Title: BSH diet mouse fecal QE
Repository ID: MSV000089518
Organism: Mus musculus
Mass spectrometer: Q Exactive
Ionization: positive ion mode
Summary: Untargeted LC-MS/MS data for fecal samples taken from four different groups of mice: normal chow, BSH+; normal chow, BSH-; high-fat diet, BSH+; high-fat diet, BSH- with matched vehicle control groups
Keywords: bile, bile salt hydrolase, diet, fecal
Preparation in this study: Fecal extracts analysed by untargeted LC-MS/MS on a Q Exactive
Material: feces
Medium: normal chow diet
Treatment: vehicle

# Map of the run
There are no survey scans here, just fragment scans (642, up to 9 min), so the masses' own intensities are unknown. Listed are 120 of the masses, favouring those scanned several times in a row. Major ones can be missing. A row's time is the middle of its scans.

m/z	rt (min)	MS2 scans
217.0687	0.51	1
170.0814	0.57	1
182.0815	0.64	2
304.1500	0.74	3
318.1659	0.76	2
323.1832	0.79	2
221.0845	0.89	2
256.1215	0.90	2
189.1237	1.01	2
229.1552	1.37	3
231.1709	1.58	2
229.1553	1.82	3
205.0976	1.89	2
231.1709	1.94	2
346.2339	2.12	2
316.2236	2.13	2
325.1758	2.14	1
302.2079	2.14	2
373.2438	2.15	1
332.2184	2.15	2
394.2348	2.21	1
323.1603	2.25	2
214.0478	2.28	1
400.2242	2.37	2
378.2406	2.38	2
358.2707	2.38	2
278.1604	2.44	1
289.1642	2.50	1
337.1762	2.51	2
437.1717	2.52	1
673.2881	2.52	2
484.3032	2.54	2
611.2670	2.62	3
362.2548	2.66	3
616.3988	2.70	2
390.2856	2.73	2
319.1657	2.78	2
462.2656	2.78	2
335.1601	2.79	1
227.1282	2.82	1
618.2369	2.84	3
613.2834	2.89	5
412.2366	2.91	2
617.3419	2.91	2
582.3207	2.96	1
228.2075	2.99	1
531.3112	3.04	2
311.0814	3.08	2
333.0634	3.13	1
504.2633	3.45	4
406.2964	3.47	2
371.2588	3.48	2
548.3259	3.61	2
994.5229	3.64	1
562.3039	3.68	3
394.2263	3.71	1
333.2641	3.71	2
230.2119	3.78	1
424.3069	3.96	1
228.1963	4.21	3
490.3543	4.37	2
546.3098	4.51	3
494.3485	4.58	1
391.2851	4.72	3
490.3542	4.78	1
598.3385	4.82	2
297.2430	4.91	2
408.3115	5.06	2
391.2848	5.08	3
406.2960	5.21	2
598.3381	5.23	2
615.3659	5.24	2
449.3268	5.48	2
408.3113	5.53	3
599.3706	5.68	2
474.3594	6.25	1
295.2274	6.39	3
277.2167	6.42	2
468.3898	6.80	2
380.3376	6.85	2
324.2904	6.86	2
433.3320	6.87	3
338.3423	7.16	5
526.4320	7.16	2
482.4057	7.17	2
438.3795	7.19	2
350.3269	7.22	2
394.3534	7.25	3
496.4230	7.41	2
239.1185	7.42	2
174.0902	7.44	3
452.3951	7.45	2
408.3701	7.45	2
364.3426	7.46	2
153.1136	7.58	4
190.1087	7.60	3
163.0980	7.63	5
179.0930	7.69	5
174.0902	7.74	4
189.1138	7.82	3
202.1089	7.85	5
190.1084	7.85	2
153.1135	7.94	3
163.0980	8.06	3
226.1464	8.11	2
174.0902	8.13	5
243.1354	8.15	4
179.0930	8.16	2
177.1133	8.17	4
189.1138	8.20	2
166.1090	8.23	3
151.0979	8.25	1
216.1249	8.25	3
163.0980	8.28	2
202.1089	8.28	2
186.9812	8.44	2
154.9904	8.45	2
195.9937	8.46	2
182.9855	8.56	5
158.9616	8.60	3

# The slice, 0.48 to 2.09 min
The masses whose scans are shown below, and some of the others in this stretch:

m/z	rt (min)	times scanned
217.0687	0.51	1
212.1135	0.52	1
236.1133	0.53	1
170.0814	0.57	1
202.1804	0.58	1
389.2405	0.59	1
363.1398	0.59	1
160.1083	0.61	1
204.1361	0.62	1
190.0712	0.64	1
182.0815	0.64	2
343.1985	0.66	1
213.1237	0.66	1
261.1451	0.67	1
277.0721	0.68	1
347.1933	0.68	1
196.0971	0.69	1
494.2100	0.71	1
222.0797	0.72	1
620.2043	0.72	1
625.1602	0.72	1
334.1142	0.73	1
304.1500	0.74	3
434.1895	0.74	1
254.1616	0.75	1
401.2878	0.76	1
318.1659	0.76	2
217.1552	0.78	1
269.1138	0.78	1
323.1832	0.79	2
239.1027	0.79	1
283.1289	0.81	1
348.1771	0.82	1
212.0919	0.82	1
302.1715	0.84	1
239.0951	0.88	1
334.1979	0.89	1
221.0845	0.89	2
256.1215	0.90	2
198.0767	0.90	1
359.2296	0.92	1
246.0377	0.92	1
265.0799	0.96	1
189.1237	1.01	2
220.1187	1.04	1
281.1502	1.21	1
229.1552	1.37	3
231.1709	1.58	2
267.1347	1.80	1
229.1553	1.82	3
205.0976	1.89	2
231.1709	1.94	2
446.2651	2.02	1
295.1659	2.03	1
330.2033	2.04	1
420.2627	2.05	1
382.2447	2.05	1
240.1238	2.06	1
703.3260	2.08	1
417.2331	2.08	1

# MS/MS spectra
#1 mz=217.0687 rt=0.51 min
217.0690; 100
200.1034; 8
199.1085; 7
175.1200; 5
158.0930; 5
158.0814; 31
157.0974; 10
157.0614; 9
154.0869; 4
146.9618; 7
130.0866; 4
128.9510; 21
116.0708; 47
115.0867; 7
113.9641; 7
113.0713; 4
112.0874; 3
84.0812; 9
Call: By mass alone: 157.0614 C6H9N2O3+, 113.0713 C5H9N2O+. No confident formula. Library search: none.

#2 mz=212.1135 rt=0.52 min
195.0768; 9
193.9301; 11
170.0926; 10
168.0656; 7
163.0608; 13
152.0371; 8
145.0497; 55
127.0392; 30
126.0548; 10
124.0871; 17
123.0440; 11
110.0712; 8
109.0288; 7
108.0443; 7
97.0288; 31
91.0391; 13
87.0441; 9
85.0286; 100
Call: Tentatively Methyl beta-galactoside, COC1OC(CO)C(O)C(O)C1O or a related isomer (C7H14O6, [M+NH4]+). Likely class: Organooxygen compounds.
Peaks:
  163.0608: C6H11O5+
  145.0497: C6H9O4+
  127.0392: C6H7O3+
  123.0440: C7H7O2+
  109.0288: C6H5O2+
  97.0288: C5H5O2+
  91.0391: C3H7O3+
  87.0441: C4H7O2+
  85.0286: C4H5O2+

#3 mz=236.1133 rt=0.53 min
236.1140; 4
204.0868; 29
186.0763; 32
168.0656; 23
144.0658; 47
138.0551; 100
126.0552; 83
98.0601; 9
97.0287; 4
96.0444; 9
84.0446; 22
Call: [M+H]+ of C9H17NO6; probably Methyl 2-acetamido-2-deoxy-glucopyranoside, COC1OC(CO)C(O)C(O)C1NC(C)=O or a near isomer. Likely class: Organooxygen compounds.
Peaks:
  236.1140: C9H18NO6+ precursor
  204.0868: C8H14NO5+ (CH4O lost)
  186.0763: C8H12NO4+
  168.0656: C8H10NO3+
  144.0658: C6H10NO3+ (C3H8O3 lost)
  138.0551: C7H8NO2+
  126.0552: C6H8NO2+
  98.0601: C5H8NO+
  96.0444: C5H6NO+
  84.0446: C4H6NO+

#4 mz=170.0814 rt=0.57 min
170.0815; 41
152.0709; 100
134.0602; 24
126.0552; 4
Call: [M+H]+ of C8H11NO3, probably pyridoxine, Cc1ncc(CO)c(CO)c1O. Likely class: Pyridines and derivatives.
Peaks:
  170.0815: C8H12NO3+ precursor
  152.0709: C8H10NO2+ (H2O lost)
  134.0602: C8H8NO+ (2 H2O lost)
  126.0552: C6H8NO2+ (C2H4O lost)
Candidates for C8H11NO3 [M+H]+, with the chance of each:
  pyridoxine, Cc1ncc(CO)c(CO)c1O, p=0.80
  something else, p=0.20

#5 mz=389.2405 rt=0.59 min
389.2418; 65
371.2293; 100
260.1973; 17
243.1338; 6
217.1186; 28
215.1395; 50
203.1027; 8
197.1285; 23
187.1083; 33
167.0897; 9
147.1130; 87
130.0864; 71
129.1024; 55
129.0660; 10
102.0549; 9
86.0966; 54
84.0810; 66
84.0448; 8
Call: Ion C17H33N4O6+, likely [M+H]+ of C17H32N4O6; structure open. Likely class: Polypeptides.
Peaks:
  389.2418: C17H33N4O6+ precursor
  371.2293: C17H31N4O5+ (H2O lost)
  260.1973: C12H26N3O3+
  243.1338: C11H19N2O4+
  217.1186: C9H17N2O4+
  215.1395: C10H19N2O3+
  203.1027: C8H15N2O4+
  197.1285: C10H17N2O2+
  187.1083: C8H15N2O3+
  147.1130: C6H15N2O2+
  130.0864: C6H12NO2+
  129.1024: C6H13N2O+
  129.0660: C5H9N2O2+
  102.0549: C4H8NO2+
  86.0966: C5H12N+
  84.0810: C5H10N+
  84.0448: C4H6NO+
Candidates for C17H32N4O6 [M+H]+, with the chance of each:
  glutamylleucyllysine, CC(C)CC(NC(=O)C(N)CCC(=O)O)C(=O)NC(CCCCN)C(=O)O, p=0.08
  glutamylisoleucyllysine, CCC(C)C(NC(=O)C(N)CCC(=O)O)C(=O)NC(CCCCN)C(=O)O, p=0.03
  something else, p=0.89

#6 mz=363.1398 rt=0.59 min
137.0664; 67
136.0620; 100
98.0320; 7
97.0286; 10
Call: Best ion formula, uncertain: C14H23N2O9+. This scan alone may not settle the call.

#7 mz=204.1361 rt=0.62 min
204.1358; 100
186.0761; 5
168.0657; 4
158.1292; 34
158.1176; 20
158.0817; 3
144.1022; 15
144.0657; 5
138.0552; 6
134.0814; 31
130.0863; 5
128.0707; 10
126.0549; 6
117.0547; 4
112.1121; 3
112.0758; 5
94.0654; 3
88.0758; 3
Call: By mass alone: 158.1292 C7H16N3O+, 158.1176 C8H16NO2+, 158.0817 C7H12NO3+, 144.1022 C7H14NO2+, 144.0657 C6H10NO3+, 134.0814 C5H12NO3+, 130.0863 C6H12NO2+, 128.0707 C6H10NO2+, 117.0547 C5H9O3+, 112.1121 C7H14N+, 112.0758 C6H10NO+, 94.0654 C6H8N+, 88.0758 C4H10NO+. No confident formula. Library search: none.

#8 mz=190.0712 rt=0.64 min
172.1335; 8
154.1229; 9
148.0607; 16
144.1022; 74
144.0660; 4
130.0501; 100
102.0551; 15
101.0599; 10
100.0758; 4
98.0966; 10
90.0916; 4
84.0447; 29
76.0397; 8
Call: Tentatively N-acetyl-dl-glutamic acid, CC(=O)NC(CCC(=O)O)C(=O)O (C7H11NO5, [M+H]+). Likely class: Carboxylic acids and derivatives.
Peaks:
  148.0607: C5H10NO4+ (C2H2O lost)
  130.0501: C5H8NO3+ (C2H4O2 lost)
  102.0551: C4H8NO2+ (C3H4O3 lost)
  101.0599: C5H9O2+ (C2H3NO3 lost)
  84.0447: C4H6NO+
  76.0397: C2H6NO2+
Candidates for C7H11NO5 [M+H]+, with the chance of each:
  N-acetyl-dl-glutamic acid, CC(=O)NC(CCC(=O)O)C(=O)O, p=0.57
  something else, p=0.43

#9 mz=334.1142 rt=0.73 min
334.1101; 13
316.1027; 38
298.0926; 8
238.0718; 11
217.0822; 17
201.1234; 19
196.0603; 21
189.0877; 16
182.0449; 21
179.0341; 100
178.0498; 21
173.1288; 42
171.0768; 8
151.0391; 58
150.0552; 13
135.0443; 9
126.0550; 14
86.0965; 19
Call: Ion C13H20NO9+, likely [M+H]+ of C13H19NO9; structure open.
Peaks:
  334.1101: C13H20NO9+ precursor
  316.1027: C13H18NO8+ (H2O lost)
  298.0926: C13H16NO7+ (2 H2O lost)
  238.0718: C11H12NO5+
  196.0603: C9H10NO4+
  182.0449: C8H8NO4+
  179.0341: C9H7O4+
  178.0498: C9H8NO3+
  151.0391: C8H7O3+
  150.0552: C8H8NO2+
  135.0443: C8H7O2+
  126.0550: C6H8NO2+
  86.0965: C5H12N+
Candidates, with the chance of each:
  5-N-Acetyl-9-O-acetyl-2-deoxy-2,3-didehydro-neuraminic acid, CC(=O)NC1C(O)C=C(C(=O)O)OC1C(O)C(O)COC(C)=O as [M+H]+, p=0.15
  N-Acetyl-9-O-acetylneuraminic acid, CC(=O)NC1C(O)CC(O)(C(=O)O)OC1C(O)C(O)COC(C)=O as [M+H-H2O]+, p=0.09
  CC(=O)NC1C(O)CC2(OC(C)=O)OC1C(C(O)CO)OC2=O as [M+H]+, p=0.04
  CC(=O)NC1C(O)CC2(O)OC1C(C(O)COC(C)=O)OC2=O as [M+H]+, p=0.03
  something else, p=0.69

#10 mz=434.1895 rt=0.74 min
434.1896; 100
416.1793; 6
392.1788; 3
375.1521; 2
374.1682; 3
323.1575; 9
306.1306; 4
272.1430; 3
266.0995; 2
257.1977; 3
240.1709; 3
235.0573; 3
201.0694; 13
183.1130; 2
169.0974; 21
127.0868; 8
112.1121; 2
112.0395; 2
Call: Ion C17H32N5O4S2+, likely [M+H]+ of C17H31N5O4S2; structure open. Likely class: Carboxylic acids and derivatives.
Peaks:
  434.1896: C17H32N5O4S2+ precursor
  416.1793: C17H30N5O3S2+ (H2O lost)
  392.1788: C15H30N5O3S2+ (C2H2O lost)
  375.1521: C15H27N4O3S2+ (C2H5NO lost)
  374.1682: C15H28N5O2S2+ (C2H4O2 lost)
  323.1575: C12H27N4O2S2+
  306.1306: C12H24N3O2S2+
  272.1430: C12H22N3O2S+
  266.0995: C9H20N3O2S2+
  257.1977: C12H25N4O2+
  240.1709: C12H22N3O2+
  183.1130: C9H15N2O2+
  169.0974: C8H13N2O2+
  127.0868: C6H11N2O+
  112.1121: C7H14N+
  112.0395: C5H6NO2+

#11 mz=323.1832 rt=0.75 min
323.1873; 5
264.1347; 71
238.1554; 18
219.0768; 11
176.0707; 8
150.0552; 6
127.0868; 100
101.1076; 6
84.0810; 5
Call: Best ion formula, uncertain: C14H23N6O3+.
Peaks:
  264.1347: C13H18N3O3+ (CH5N3 lost)
  238.1554: C12H20N3O2+ (C2H3N3O lost)
  219.0768: C11H11N2O3+
  176.0707: C10H10NO2+
  150.0552: C8H8NO2+
  127.0868: C6H11N2O+
  101.1076: C5H13N2+
  84.0810: C5H10N+

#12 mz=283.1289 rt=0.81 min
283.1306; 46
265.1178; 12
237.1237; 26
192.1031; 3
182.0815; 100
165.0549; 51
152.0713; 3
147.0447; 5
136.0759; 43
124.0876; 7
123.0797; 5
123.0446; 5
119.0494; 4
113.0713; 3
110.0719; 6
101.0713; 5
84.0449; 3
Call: Tentatively Thr-Tyr, CC(O)C(N)C(=O)NC(Cc1ccc(O)cc1)C(=O)O or a related isomer (C13H18N2O5, [M+H]+). Likely class: Carboxylic acids and derivatives.
Peaks:
  283.1306: C13H19N2O5+ precursor
  265.1178: C13H17N2O4+ (H2O lost)
  237.1237: C12H17N2O3+ (CH2O2 lost)
  182.0815: C9H12NO3+
  165.0549: C9H9O3+
  147.0447: C9H7O2+
  136.0759: C8H10NO+
  123.0797: C8H11O+
  123.0446: C7H7O2+
  119.0494: C8H7O+
  101.0713: C4H9N2O+

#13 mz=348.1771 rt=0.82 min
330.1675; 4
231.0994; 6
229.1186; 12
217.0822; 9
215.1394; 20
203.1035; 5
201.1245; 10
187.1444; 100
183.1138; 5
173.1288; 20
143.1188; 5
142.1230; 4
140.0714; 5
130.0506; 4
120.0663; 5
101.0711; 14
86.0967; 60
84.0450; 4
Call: Tentatively Ile-Thr-Asp, CCC(C)C(N)C(=O)NC(C(=O)NC(CC(=O)O)C(=O)O)C(C)O or a related isomer (C14H25N3O7, [M+H]+). Likely class: Polypeptides.
Peaks:
  330.1675: C14H24N3O6+ (H2O lost)
  229.1186: C10H17N2O4+
  217.0822: C8H13N2O5+
  215.1394: C10H19N2O3+
  203.1035: C8H15N2O4+
  201.1245: C9H17N2O3+
  187.1444: C9H19N2O2+
  183.1138: C9H15N2O2+
  173.1288: C8H17N2O2+
  143.1188: C7H15N2O+
  142.1230: C8H16NO+
  140.0714: C7H10NO2+
  130.0506: C5H8NO3+
  120.0663: C4H10NO3+
  101.0711: C4H9N2O+
  86.0967: C5H12N+
  84.0450: C4H6NO+

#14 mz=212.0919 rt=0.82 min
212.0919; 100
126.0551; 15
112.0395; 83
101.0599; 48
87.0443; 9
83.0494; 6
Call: Ion C10H14NO4+, likely [M+H]+ of C10H13NO4; structure open. This scan alone may not settle the call.
Peaks:
  212.0919: C10H14NO4+ precursor
  126.0551: C6H8NO2+ (C4H6O2 lost)
  112.0395: C5H6NO2+
  101.0599: C5H9O2+
  87.0443: C4H7O2+
  83.0494: C5H7O+
Candidates for C10H13NO4 [M+H]+, with the chance of each:
  4-(3-hydroxy-2-methyl-4-oxo-1-pyridinyl)butanoic acid, Cc1c(O)c(=O)ccn1CCCC(=O)O, p=0.10
  4-[5-hydroxy-2-(hydroxymethyl)pyridin-1-ium-1-yl]butanoate, O=C([O-])CCC[n+]1cc(O)ccc1CO, p=0.04
  something else, p=0.86

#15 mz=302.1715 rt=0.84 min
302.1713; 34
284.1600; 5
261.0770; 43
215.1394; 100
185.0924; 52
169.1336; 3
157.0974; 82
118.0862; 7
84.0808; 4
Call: Tentatively Ser-Pro-Val, CC(C)C(NC(=O)C1CCCN1C(=O)C(N)CO)C(=O)O or a related isomer (C13H23N3O5, [M+H]+). Likely class: Carboxylic acids and derivatives.
Peaks:
  302.1713: C13H24N3O5+ precursor
  284.1600: C13H22N3O4+ (H2O lost)
  215.1394: C10H19N2O3+ (C3H5NO2 lost)
  185.0924: C8H13N2O3+
  157.0974: C7H13N2O2+
  118.0862: C5H12NO2+

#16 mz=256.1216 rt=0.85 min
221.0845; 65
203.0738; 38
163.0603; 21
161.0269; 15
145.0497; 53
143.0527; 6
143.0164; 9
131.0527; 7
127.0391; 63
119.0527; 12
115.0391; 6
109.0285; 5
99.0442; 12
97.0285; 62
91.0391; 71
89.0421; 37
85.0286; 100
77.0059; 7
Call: Tentatively IPTG, CC(C)SC1OC(CO)C(O)C(O)C1O (C9H18O5S, [M+NH4]+). Likely class: Organooxygen compounds.
Peaks:
  221.0845: C9H17O4S+ (H2O + NH3 lost)
  203.0738: C9H15O3S+ (2 H2O + NH3 lost)
  163.0603: C6H11O5+
  161.0269: C6H9O3S+
  145.0497: C6H9O4+
  143.0527: C7H11OS+
  143.0164: C6H7O2S+
  131.0527: C6H11OS+
  127.0391: C6H7O3+
  119.0527: C5H11OS+
  115.0391: C5H7O3+
  109.0285: C6H5O2+
  99.0442: C5H7O2+
  97.0285: C5H5O2+
  91.0391: C3H7O3+
  89.0421: C4H9S+
  85.0286: C4H5O2+
  77.0059: C2H5OS+
Candidates for C9H18O5S [M+NH4]+, with the chance of each:
  IPTG, CC(C)SC1OC(CO)C(O)C(O)C1O, p=0.59
  2-(hydroxymethyl)-6-propylsulfanyloxane-3,4,5-triol, CCCSC1OC(CO)C(O)C(O)C1O, p=0.11
  CC(C)SC1OC(C(O)CO)C(O)C1O, p=0.04
  CCCSC1OC(C(O)CO)C(O)C1O, p=0.03
  something else, p=0.23

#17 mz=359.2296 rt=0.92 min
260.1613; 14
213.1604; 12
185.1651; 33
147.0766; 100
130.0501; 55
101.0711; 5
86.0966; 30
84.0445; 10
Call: Ion C16H31N4O5+, likely [M+H]+ of C16H30N4O5; structure open. Likely class: Polypeptides.
Peaks:
  260.1613: C11H22N3O4+ (C5H9NO lost)
  213.1604: C11H21N2O2+
  185.1651: C10H21N2O+
  147.0766: C5H11N2O3+
  130.0501: C5H8NO3+
  101.0711: C4H9N2O+
  86.0966: C5H12N+
  84.0445: C4H6NO+
Candidates for C16H30N4O5 [M+H]+, with the chance of each:
  Val-Leu-Gln, CC(C)CC(NC(=O)C(N)C(C)C)C(=O)NC(CCC(N)=O)C(=O)O, p=0.21
  Val-Ile-Gln, CCC(C)C(NC(=O)C(N)C(C)C)C(=O)NC(CCC(N)=O)C(=O)O, p=0.12
  something else, p=0.67

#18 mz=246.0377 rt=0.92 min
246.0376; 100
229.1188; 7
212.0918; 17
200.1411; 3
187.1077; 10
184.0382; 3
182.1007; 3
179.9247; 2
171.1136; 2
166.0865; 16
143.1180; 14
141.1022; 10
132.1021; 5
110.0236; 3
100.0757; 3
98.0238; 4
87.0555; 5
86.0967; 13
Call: By mass alone: 110.0236 C5H4NO2+, 98.0238 C4H4NO2+, 87.0555 C3H7N2O+. No confident formula. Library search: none.

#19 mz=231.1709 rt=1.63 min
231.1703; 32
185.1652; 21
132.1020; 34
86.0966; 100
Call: Ion C11H23N2O3+, likely [M+H]+ of C11H22N2O3; structure open. Likely class: Carboxylic acids and derivatives.
Peaks:
  231.1703: C11H23N2O3+ precursor
  185.1652: C10H21N2O+ (CH2O2 lost)
  132.1020: C6H14NO2+ (C5H9NO lost)
  86.0966: C5H12N+
Candidates for C11H22N2O3 [M+H]+, with the chance of each:
  Valylleucine, CC(C)CC(NC(=O)C(N)C(C)C)C(=O)O, p=0.25
  ValylIsoleucine, CCC(C)C(NC(=O)C(N)C(C)C)C(=O)O, p=0.11
  Leucylvaline, CC(C)CC(N)C(=O)NC(C(=O)O)C(C)C, p=0.04
  something else, p=0.60

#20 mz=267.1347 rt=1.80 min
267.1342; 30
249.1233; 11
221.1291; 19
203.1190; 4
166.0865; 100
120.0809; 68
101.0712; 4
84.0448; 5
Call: [M+H]+ of C13H18N2O4; probably H-Thr-Phe-OH, CC(O)C(N)C(=O)NC(Cc1ccccc1)C(=O)O or a near isomer. Likely class: Carboxylic acids and derivatives.
Peaks:
  267.1342: C13H19N2O4+ precursor
  249.1233: C13H17N2O3+ (H2O lost)
  221.1291: C12H17N2O2+ (CH2O2 lost)
  166.0865: C9H12NO2+
  120.0809: C8H10N+
  101.0712: C4H9N2O+
  84.0448: C4H6NO+

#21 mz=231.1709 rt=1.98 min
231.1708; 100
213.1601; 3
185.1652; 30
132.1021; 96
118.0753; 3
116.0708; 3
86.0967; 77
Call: Ion C11H23N2O3+, likely [M+H]+ of C11H22N2O3; structure open. Likely class: Carboxylic acids and derivatives.
Peaks:
  231.1708: C11H23N2O3+ precursor
  185.1652: C10H21N2O+ (CH2O2 lost)
  132.1021: C6H14NO2+ (C5H9NO lost)
  86.0967: C5H12N+

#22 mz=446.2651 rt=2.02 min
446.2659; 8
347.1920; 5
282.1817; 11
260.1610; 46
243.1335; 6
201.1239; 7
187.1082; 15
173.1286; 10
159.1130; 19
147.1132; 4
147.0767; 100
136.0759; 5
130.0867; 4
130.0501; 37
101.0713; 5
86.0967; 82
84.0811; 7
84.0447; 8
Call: By mass alone: 173.1286 C8H17N2O2+, 159.1130 C7H15N2O2+, 147.0767 C5H11N2O3+, 136.0759 C8H10NO+, 130.0501 C5H8NO3+, 101.0713 C4H9N2O+, 86.0967 C5H12N+, 84.0811 C5H10N+, 84.0447 C4H6NO+. Possible markers: 86.0967 (leucine or isoleucine immonium). Candidate ion formulas, none certain: C24H36N3O5+ 0.12. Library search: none.

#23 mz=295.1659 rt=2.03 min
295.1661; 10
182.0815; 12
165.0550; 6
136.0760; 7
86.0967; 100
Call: Tentatively H-Leu-Tyr-OH, CC(C)CC(N)C(=O)NC(Cc1ccc(O)cc1)C(=O)O or a related isomer (C15H22N2O4, [M+H]+). Likely class: Carboxylic acids and derivatives.
Peaks:
  295.1661: C15H23N2O4+ precursor
  182.0815: C9H12NO3+
  165.0550: C9H9O3+
  136.0760: C8H10NO+
  86.0967: C5H12N+

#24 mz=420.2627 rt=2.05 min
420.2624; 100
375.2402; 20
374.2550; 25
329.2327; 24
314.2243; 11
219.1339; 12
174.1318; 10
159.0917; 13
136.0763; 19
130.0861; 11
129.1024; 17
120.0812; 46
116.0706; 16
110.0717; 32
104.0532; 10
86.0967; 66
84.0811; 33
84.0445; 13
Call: Mass differences fit CH3NO to 375.2402. By mass alone: 159.0917 C10H11N2+, 136.0763 C8H10NO+, 130.0861 C6H12NO2+, 129.1024 C6H13N2O+, 120.0812 C8H10N+, 116.0706 C5H10NO2+, 110.0717 C5H8N3+, 86.0967 C5H12N+, 84.0811 C5H10N+, 84.0445 C4H6NO+. Possible markers: 159.0917 (tryptophan immonium), 136.0763 (tyrosine immonium), 120.0812 (phenylalanine immonium). No confident formula. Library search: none.

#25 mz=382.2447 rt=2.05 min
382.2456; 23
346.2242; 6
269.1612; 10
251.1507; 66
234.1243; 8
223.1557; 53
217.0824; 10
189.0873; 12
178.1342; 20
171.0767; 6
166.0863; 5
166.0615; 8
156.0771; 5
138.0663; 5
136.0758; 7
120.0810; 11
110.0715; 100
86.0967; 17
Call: Ion C18H32N5O4+, likely [M+H]+ of C18H31N5O4; structure open. Likely class: Polypeptides.
Peaks:
  382.2456: C18H32N5O4+ precursor
  346.2242: C18H28N5O2+ (2 H2O lost)
  269.1612: C12H21N4O3+
  251.1507: C12H19N4O2+
  234.1243: C12H16N3O2+
  223.1557: C11H19N4O+
  189.0873: C7H13N2O4+
  178.1342: C10H16N3+
  171.0767: C7H11N2O3+
  166.0863: C9H12NO2+
  166.0615: C7H8N3O2+
  156.0771: C6H10N3O2+
  138.0663: C6H8N3O+
  136.0758: C8H10NO+
  120.0810: C8H10N+
  110.0715: C5H8N3+
  86.0967: C5H12N+
Candidates for C18H31N5O4 [M+H]+, with the chance of each:
  CC(C)CC(NC(=O)C(CC(C)C)NC(=O)C(N)Cc1cnc[nH]1)C(=O)O, p=0.16
  CCC(C)C(NC(=O)C(CC(C)C)NC(=O)C(N)Cc1cnc[nH]1)C(=O)O, p=0.08
  CCC(C)C(NC(=O)C(NC(=O)C(N)Cc1cnc[nH]1)C(C)CC)C(=O)O, p=0.08
  CCC(C)C(NC(=O)C(N)Cc1cnc[nH]1)C(=O)NC(CC(C)C)C(=O)O, p=0.06
  something else, p=0.62

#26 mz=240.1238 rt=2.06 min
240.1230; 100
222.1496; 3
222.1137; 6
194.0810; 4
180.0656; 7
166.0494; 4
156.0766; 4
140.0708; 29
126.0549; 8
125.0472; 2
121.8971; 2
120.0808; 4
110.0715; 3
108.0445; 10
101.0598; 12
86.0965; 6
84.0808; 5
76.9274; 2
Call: Ion C12H18NO4+, likely [M+H]+ of C12H17NO4; structure open. This scan alone may not settle the call.
Peaks:
  240.1230: C12H18NO4+ precursor
  222.1137: C12H16NO3+ (H2O lost)
  194.0810: C10H12NO3+ (C2H6O lost)
  180.0656: C9H10NO3+ (C3H8O lost)
  166.0494: C8H8NO3+ (C4H10O lost)
  140.0708: C7H10NO2+
  126.0549: C6H8NO2+
  120.0808: C8H10N+
  108.0445: C6H6NO+
  101.0598: C5H9O2+
  86.0965: C5H12N+
  84.0808: C5H10N+
Candidates for C12H17NO4 [M+H]+, with the chance of each:
  5-hydroxy-N-(3-hydroxy-4-methoxyphenyl)pentanamide, COc1ccc(NC(=O)CCCCO)cc1O, p=0.25
  O=C(CCCCCO)Nc1ccc(O)c(O)c1 (in silico), p=0.03
  something else, p=0.72

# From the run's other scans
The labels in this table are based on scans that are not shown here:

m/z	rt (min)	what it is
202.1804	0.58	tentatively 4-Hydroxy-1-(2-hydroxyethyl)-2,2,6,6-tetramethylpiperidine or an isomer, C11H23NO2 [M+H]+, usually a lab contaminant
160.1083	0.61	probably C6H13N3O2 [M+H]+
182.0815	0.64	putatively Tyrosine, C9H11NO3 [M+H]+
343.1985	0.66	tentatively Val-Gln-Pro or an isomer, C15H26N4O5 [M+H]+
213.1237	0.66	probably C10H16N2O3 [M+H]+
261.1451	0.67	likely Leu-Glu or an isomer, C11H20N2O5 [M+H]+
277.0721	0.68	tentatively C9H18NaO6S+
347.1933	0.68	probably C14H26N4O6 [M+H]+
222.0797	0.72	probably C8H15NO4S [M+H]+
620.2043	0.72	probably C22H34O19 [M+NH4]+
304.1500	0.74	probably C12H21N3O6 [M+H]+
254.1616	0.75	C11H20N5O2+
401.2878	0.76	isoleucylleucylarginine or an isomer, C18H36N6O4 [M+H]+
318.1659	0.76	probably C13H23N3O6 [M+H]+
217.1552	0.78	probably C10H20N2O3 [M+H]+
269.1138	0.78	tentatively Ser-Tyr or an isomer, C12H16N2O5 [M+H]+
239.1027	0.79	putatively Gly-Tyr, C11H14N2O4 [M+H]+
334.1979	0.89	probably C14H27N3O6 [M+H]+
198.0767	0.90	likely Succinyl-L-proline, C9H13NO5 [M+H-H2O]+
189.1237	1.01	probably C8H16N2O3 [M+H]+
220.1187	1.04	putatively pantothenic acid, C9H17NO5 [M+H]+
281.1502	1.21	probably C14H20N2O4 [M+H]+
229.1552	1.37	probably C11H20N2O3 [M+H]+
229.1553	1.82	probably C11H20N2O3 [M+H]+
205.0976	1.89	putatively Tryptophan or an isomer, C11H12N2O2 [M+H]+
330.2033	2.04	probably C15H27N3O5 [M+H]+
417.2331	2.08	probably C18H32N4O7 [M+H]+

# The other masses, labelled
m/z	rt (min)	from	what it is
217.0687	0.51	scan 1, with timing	probably [M+Na]+ of the molecule that gives 212.1135 (tentatively Methyl beta-galactoside or an isomer)
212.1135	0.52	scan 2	tentatively Methyl beta-galactoside or an isomer, C7H14O6 [M+NH4]+
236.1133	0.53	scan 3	likely Methyl 2-acetamido-2-deoxy-glucopyranoside or an isomer, C9H17NO6 [M+H]+
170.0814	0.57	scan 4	likely pyridoxine, C8H11NO3 [M+H]+
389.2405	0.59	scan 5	probably C17H32N4O6 [M+H]+
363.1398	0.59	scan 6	tentatively C14H23N2O9+
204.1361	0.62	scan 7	unlabelled
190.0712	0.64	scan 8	tentatively N-acetyl-dl-glutamic acid, C7H11NO5 [M+H]+
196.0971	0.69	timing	probably [M+H-NH3]+ of the molecule that gives 213.1237 (C10H16N2O3)
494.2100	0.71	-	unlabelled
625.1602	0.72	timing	probably [M+Na]+ of the molecule that gives 620.2043 (C22H34O19)
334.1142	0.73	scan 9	probably C13H19NO9 [M+H]+
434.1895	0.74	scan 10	probably C17H31N5O4S2 [M+H]+
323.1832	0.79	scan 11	tentatively C14H23N6O3+
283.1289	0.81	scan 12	tentatively Thr-Tyr or an isomer, C13H18N2O5 [M+H]+
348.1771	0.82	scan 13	tentatively Ile-Thr-Asp or an isomer, C14H25N3O7 [M+H]+
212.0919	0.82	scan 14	probably C10H13NO4 [M+H]+
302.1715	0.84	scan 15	tentatively Ser-Pro-Val or an isomer, C13H23N3O5 [M+H]+
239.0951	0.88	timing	probably [M+H]+ of the molecule that gives 256.1215 (tentatively IPTG), usually a lab contaminant
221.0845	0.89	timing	probably [M+H-H2O]+ of the molecule that gives 256.1215 (tentatively IPTG), usually a lab contaminant
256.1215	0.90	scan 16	tentatively IPTG, C9H18O5S [M+NH4]+, usually a lab contaminant
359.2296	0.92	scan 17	probably C16H30N4O5 [M+H]+
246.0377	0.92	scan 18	unlabelled
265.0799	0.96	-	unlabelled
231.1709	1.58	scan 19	probably C11H22N2O3 [M+H]+
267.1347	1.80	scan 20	likely H-Thr-Phe-OH or an isomer, C13H18N2O4 [M+H]+
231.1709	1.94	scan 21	probably C11H22N2O3 [M+H]+
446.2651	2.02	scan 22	unlabelled
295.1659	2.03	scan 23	tentatively H-Leu-Tyr-OH or an isomer, C15H22N2O4 [M+H]+
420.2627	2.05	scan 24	unlabelled
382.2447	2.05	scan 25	probably C18H31N5O4 [M+H]+
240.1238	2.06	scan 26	probably C12H17NO4 [M+H]+
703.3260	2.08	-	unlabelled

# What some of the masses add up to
- At 0.52 min, 2 masses probably come from one molecule, tentatively Methyl beta-galactoside or an isomer (C7H14O6): 212.1135 [M+NH4]+ and 217.0687 [M+Na]+.
- At 0.66 min, 2 masses probably come from one molecule, C10H16N2O3: 213.1237 [M+H]+ and 196.0971 [M+H-NH3]+.
- At 0.72 min, 2 masses probably come from one molecule, C22H34O19: 620.2043 [M+NH4]+ and 625.1602 [M+Na]+.
- At 0.90 min, 3 masses probably come from one molecule, tentatively IPTG (C9H18O5S), usually a lab contaminant: 256.1215 [M+NH4]+, 239.0951 [M+H]+ and 221.0845 [M+H-H2O]+.